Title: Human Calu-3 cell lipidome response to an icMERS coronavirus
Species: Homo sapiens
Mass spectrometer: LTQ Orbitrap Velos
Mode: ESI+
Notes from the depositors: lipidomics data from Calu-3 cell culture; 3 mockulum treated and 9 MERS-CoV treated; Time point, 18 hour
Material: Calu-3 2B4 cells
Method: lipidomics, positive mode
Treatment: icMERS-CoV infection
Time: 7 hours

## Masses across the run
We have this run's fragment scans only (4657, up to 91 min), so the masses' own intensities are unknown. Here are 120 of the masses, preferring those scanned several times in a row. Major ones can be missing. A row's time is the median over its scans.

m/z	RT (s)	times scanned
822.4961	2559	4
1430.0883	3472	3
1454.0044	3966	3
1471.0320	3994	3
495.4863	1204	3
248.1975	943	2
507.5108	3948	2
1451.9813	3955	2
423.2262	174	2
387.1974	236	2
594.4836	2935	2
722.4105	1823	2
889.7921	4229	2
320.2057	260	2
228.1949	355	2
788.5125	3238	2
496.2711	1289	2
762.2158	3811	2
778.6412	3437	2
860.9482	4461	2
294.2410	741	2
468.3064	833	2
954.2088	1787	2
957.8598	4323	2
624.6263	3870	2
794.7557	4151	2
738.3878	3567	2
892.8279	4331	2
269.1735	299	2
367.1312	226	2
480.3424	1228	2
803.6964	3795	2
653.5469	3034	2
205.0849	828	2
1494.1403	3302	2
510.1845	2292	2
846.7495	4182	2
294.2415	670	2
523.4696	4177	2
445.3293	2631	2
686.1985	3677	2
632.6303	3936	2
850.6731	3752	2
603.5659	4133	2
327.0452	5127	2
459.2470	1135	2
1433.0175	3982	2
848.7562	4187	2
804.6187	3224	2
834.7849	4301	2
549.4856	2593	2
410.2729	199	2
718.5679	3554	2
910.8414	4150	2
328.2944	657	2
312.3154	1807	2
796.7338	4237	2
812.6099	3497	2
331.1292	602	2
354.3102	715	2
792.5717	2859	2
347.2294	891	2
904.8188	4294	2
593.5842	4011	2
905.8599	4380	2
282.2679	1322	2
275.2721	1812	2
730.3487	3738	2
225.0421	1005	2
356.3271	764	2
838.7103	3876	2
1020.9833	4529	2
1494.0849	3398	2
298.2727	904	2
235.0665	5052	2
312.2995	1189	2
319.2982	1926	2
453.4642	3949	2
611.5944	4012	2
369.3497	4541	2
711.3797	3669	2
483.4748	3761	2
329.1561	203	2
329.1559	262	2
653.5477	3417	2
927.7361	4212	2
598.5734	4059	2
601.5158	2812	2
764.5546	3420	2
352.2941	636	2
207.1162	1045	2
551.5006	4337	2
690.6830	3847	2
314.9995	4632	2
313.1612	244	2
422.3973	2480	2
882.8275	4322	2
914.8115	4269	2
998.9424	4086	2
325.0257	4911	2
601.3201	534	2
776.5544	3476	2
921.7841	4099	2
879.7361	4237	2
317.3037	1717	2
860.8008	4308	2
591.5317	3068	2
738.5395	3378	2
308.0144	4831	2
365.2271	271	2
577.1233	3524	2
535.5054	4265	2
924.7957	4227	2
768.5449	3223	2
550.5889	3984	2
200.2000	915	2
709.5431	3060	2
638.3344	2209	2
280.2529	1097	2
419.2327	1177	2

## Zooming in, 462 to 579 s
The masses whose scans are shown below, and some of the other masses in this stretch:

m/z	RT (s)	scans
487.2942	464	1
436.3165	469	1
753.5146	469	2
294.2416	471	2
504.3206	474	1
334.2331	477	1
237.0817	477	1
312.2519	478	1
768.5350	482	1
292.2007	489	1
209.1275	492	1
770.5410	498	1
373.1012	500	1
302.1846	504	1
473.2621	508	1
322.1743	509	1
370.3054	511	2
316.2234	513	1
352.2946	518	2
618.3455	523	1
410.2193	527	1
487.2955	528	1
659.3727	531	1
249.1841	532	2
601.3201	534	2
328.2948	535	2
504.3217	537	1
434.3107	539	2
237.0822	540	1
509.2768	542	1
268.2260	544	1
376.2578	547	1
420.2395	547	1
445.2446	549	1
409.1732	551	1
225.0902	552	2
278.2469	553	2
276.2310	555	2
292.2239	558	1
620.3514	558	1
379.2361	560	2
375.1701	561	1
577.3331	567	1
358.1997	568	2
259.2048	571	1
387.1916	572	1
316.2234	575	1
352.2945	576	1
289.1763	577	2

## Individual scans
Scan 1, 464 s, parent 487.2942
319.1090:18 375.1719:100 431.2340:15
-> Assigned ions: 431.2340 C25H36O4P+, 375.1719 C21H28O4P+, 319.1090 C17H20O4P+. Tentatively CC(C)(C)c1cc2c(c(C(C)(C)C)c1)OP(=O)(O)Oc1c(cc(C(C)(C)C)cc1C(C)(C)C)C2 (C29H43O4P, [M+H]+). Likely class: Organic phosphoric acids and derivatives.
Possible structures for C29H43O4P [M+H]+ (probability): CC(C)(C)c1cc2c(c(C(C)(C)C)c1)OP(=O)(O)Oc1c(cc(C(C)(C)C)cc1C(C)(C)C)C2 0.53; CC(C)(C)c1ccc2c(C(C)(C)C)c1Cc1c(C(C)(C)C)ccc(c1C(C)(C)C)OP(=O)(O)O2 0.04; COP1(=O)Oc2c(cc(C(C)(C)C)cc2C(C)(C)C)-c2cc(C(C)(C)C)cc(C(C)(C)C)c2O1 0.04; CC(C)(C)c1cc2c(c(C(C)(C)C)c1)Cc1c(cc(C(C)(C)C)cc1C(C)(C)C)OP(=O)(O)O2 0.04; something else 0.35

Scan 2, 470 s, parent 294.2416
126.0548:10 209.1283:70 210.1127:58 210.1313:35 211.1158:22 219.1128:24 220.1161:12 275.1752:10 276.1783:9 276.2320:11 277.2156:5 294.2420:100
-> Best ion formula, uncertain: C18H32NO2+. This scan alone may not settle the call.

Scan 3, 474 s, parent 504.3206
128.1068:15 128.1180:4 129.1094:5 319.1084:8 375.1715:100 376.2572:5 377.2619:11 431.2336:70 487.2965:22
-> Assigned ions: 487.2965 C29H44O4P+, 431.2336 C25H36O4P+, 375.1715 C21H28O4P+. Best ion formula, uncertain: C29H47NO4P+.
Possible structures for C29H43O4P [M+NH4]+ (probability): CC(C)(C)c1cc2c(c(C(C)(C)C)c1)OP(=O)(O)Oc1c(cc(C(C)(C)C)cc1C(C)(C)C)C2 0.47; something else 0.53

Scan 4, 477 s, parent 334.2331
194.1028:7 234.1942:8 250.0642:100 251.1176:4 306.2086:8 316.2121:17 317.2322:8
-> The ion is C18H33NNaO3+. Another ion of the same compound would help confirm this. Some main peaks are unassigned, so the spectrum may be mixed.

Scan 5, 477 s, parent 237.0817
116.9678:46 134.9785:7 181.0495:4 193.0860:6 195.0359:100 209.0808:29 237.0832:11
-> Reads as inorganic or metal-containing ion.

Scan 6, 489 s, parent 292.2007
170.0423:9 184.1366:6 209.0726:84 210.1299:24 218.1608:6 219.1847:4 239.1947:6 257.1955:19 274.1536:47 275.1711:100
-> The ion is C16H26N3O2+. This scan alone may not settle the call. Some main peaks are unassigned, so the spectrum may be mixed.

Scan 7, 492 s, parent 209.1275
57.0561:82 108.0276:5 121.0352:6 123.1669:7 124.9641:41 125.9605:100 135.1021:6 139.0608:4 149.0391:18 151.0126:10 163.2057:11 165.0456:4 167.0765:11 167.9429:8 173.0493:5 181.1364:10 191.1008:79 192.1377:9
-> Best ion formula, uncertain: C11H17N2O2+. Some main peaks are unassigned, so the spectrum may be mixed.

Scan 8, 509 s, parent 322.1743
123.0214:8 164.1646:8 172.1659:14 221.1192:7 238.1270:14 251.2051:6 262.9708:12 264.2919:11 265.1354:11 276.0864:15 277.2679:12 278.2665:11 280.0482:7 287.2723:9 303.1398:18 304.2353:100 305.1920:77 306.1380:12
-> Best ion formula, uncertain: C16H24N3O4+. This scan alone may not settle the call. Some main peaks are unassigned, so the spectrum may be mixed.

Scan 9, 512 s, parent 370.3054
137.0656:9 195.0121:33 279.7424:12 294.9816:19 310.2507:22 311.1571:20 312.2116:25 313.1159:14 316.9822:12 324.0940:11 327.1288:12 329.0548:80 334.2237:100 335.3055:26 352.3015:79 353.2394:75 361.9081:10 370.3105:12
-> Best ion formula, uncertain: C20H40N3O3+. This scan alone may not settle the call. Some main peaks are unassigned, so the spectrum may be mixed.

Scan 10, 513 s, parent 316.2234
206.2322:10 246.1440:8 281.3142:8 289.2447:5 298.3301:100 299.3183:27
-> The ion is C18H31NNaO2+. Another ion of the same compound would help confirm this. Some main peaks are unassigned, so the spectrum may be mixed.

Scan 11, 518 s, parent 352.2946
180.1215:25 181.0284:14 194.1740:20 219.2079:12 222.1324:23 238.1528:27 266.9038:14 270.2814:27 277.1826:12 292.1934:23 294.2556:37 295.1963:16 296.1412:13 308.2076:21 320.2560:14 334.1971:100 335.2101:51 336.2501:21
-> Best ion formula, uncertain: C20H38N3O2+. This scan alone may not settle the call. Some main peaks are unassigned, so the spectrum may be mixed.

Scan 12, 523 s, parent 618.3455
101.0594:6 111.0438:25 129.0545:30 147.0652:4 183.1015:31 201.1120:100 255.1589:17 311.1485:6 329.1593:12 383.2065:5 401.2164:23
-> Fragments: 201.1120 C10H17O4+, 183.1015 C10H15O3+, 129.0545 C6H9O3+. Tentatively (AA-BD)3 cyclic, O=C1CCCCC(=O)OCCCCOC(=O)CCCCC(=O)OCCCCOC(=O)CCCCC(=O)OCCCCO1 (C30H48O12, [M+NH4]+). Likely class: Carboxylic acids and derivatives.
Possible structures for C30H48O12 [M+NH4]+ (probability): (AA-BD)3 cyclic, O=C1CCCCC(=O)OCCCCOC(=O)CCCCC(=O)OCCCCOC(=O)CCCCC(=O)OCCCCO1 0.67; something else 0.33

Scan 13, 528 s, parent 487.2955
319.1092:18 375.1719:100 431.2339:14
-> Fragments: 431.2339 C25H36O4P+, 375.1719 C21H28O4P+, 319.1092 C17H20O4P+. Tentatively CC(C)(C)c1cc2c(c(C(C)(C)C)c1)OP(=O)(O)Oc1c(cc(C(C)(C)C)cc1C(C)(C)C)C2 (C29H43O4P, [M+H]+). Likely class: Organic phosphoric acids and derivatives.
Possible structures for C29H43O4P [M+H]+ (probability): CC(C)(C)c1cc2c(c(C(C)(C)C)c1)OP(=O)(O)Oc1c(cc(C(C)(C)C)cc1C(C)(C)C)C2 0.54; CC(C)(C)c1ccc2c(C(C)(C)C)c1Cc1c(C(C)(C)C)ccc(c1C(C)(C)C)OP(=O)(O)O2 0.04; COP1(=O)Oc2c(cc(C(C)(C)C)cc2C(C)(C)C)-c2cc(C(C)(C)C)cc(C(C)(C)C)c2O1 0.04; CC(C)(C)c1cc2c(c(C(C)(C)C)c1)Cc1c(cc(C(C)(C)C)cc1C(C)(C)C)OP(=O)(O)O2 0.04; something else 0.34

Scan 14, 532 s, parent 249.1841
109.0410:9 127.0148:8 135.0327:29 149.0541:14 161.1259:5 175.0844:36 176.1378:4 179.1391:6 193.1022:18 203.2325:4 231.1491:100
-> The ion is C16H25O2+. This scan alone may not settle the call. Some main peaks are unassigned, so the spectrum may be mixed.

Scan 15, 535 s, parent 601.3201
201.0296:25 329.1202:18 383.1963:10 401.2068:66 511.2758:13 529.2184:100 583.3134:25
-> The ion is C30H49O12+. This scan alone may not settle the call. Some main peaks are unassigned, so the spectrum may be mixed.

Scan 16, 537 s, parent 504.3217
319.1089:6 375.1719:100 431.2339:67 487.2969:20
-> Fragments: 487.2969 C29H44O4P+, 431.2339 C25H36O4P+, 375.1719 C21H28O4P+. Best ion formula, uncertain: C29H47NO4P+.
Possible structures for C29H43O4P [M+NH4]+ (probability): CC(C)(C)c1cc2c(c(C(C)(C)C)c1)OP(=O)(O)Oc1c(cc(C(C)(C)C)cc1C(C)(C)C)C2 0.47; something else 0.53

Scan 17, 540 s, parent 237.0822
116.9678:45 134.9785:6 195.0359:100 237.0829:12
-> Reads as inorganic or metal-containing ion.

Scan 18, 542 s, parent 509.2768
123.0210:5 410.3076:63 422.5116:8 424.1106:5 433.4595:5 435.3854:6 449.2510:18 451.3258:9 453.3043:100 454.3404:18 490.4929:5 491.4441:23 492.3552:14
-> The ion is C29H43NaO4P+. Another ion of the same compound would help confirm this.

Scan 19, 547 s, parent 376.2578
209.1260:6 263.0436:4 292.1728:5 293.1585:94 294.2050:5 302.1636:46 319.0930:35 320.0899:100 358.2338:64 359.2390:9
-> Best ion formula, uncertain: C21H34N3O3+. Another ion of the same compound would help confirm this.

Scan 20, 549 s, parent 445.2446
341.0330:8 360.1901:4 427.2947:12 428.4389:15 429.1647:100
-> Reads as siloxane background ion. This scan alone may not settle the call.

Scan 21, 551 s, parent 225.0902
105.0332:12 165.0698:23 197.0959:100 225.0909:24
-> Peaks explained: 197.0959 C14H13O+, 165.0698 C13H9+, 105.0332 C7H5O+. Tentatively methyl 2-hydroxy-2,2-diphenylacetate, COC(=O)C(O)(c1ccccc1)c1ccccc1 (C15H14O3, [M+H-H2O]+).
Possible structures for C15H14O3 [M+H-H2O]+ (probability): methyl 2-hydroxy-2,2-diphenylacetate, COC(=O)C(O)(c1ccccc1)c1ccccc1 0.69; something else 0.31

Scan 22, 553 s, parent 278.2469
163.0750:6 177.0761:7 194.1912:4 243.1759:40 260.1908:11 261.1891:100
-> Best ion formula, uncertain: C18H32NO+. This scan alone may not settle the call. Some main peaks are unassigned, so the spectrum may be mixed.

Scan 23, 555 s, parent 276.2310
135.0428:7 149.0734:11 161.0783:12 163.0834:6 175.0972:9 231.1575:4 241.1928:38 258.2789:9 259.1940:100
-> Best ion formula, uncertain: C18H30NO+.

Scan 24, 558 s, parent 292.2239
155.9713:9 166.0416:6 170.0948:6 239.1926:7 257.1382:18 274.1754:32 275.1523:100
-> Best ion formula, uncertain: C16H31NNaO2+. Another ion of the same compound would help confirm this. Some main peaks are unassigned, so the spectrum may be mixed.

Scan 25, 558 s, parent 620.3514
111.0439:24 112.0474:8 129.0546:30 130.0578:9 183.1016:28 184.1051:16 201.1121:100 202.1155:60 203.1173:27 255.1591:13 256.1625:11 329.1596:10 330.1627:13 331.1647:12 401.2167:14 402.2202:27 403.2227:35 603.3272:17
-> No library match. Formula: undetermined. Losses from the precursor: NH3 to 603.3272. Low-mass fragments fit 129.0546 C6H9O3+, 111.0439 C6H7O2+.

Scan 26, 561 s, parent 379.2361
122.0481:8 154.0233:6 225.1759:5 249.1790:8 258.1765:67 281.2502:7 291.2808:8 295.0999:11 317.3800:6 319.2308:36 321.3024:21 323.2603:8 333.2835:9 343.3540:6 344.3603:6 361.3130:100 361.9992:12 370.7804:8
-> The ion is C24H31N2O2+. This scan alone may not settle the call. Some main peaks are unassigned, so the spectrum may be mixed.

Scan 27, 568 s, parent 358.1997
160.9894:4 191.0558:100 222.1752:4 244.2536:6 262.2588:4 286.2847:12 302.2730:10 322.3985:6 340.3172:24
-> The ion is C21H28NO4+. This scan alone may not settle the call.

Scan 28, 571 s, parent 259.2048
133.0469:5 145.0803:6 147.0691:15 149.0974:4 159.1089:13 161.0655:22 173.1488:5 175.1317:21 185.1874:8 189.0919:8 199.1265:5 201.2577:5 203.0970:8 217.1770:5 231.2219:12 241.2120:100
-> Best ion formula, uncertain: C18H27O+. This scan alone may not settle the call. Some main peaks are unassigned, so the spectrum may be mixed.

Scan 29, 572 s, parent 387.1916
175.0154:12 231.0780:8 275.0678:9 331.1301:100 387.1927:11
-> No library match. Candidate ion formulas, none certain: C19H32O6P+ 0.45. Losses from the precursor: C4H8 to 331.1301.

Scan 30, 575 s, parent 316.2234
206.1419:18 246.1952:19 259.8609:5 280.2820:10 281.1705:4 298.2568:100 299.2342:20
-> The ion is C18H31NNaO2+. Another ion of the same compound would help confirm this. Some main peaks are unassigned, so the spectrum may be mixed.

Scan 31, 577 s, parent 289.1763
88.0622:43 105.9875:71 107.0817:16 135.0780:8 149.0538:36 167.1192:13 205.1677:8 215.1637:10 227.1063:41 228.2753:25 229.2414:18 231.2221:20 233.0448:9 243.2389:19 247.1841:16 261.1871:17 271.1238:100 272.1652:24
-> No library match. Formula: undetermined. Low-mass fragments fit 107.0817 C3H11N2O2+.

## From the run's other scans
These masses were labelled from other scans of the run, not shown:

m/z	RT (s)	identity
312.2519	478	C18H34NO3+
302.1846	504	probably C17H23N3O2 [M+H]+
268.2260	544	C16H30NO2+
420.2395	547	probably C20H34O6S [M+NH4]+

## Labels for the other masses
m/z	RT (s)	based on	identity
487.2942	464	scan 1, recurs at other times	tentatively CC(C)(C)c1cc2c(c(C(C)(C)C)c1)OP(=O)(O)Oc1c(cc(C(C)(C)C)cc1C(C)(C)C)C2, C29H43O4P [M+H]+, usually a lab contaminant (perhaps background, or a peak's tail)
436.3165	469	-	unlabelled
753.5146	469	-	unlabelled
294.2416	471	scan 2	tentatively C18H32NO2+
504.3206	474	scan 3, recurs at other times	tentatively C29H47NO4P+ (perhaps background, or a peak's tail)
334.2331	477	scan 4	probably C18H33NNaO3+ (the spectrum may be mixed)
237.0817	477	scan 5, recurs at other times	probably an inorganic or metal-containing ion (perhaps background, or a peak's tail)
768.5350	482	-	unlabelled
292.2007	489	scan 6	probably C16H26N3O2+ (the spectrum may be mixed)
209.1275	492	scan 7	tentatively C11H17N2O2+ (the spectrum may be mixed)
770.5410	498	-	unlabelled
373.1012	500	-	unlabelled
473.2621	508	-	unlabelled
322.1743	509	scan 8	tentatively C16H24N3O4+ (the spectrum may be mixed)
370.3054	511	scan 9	tentatively C20H40N3O3+ (the spectrum may be mixed)
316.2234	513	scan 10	probably C18H31NNaO2+ (the spectrum may be mixed)
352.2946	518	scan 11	tentatively C20H38N3O2+ (the spectrum may be mixed)
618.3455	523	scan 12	tentatively (AA-BD)3 cyclic, C30H48O12 [M+NH4]+, usually a lab contaminant
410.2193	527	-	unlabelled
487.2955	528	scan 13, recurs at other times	tentatively CC(C)(C)c1cc2c(c(C(C)(C)C)c1)OP(=O)(O)Oc1c(cc(C(C)(C)C)cc1C(C)(C)C)C2, C29H43O4P [M+H]+, usually a lab contaminant (perhaps background, or a peak's tail)
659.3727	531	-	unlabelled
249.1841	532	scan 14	probably C16H25O2+ (the spectrum may be mixed)
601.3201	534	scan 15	probably C30H49O12+ (the spectrum may be mixed)
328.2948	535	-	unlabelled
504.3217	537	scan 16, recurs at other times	tentatively C29H47NO4P+ (perhaps background, or a peak's tail)
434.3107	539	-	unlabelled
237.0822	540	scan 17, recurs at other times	probably an inorganic or metal-containing ion (perhaps background, or a peak's tail)
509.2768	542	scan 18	probably C29H43NaO4P+
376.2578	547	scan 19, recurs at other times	tentatively C21H34N3O3+ (perhaps background, or a peak's tail)
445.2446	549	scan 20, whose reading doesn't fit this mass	unlabelled
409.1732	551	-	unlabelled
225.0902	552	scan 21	tentatively methyl 2-hydroxy-2,2-diphenylacetate, C15H14O3 [M+H-H2O]+
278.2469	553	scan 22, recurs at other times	tentatively C18H32NO+ (the spectrum may be mixed) (perhaps background, or a peak's tail)
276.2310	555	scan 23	tentatively C18H30NO+
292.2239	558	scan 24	tentatively C16H31NNaO2+ (the spectrum may be mixed)
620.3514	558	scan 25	unlabelled
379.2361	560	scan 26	probably C24H31N2O2+ (the spectrum may be mixed)
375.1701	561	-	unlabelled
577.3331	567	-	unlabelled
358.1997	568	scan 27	probably C21H28NO4+
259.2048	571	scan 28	tentatively C18H27O+ (the spectrum may be mixed)
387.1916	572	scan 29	unlabelled
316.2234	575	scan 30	probably C18H31NNaO2+ (the spectrum may be mixed)
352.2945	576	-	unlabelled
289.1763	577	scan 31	unlabelled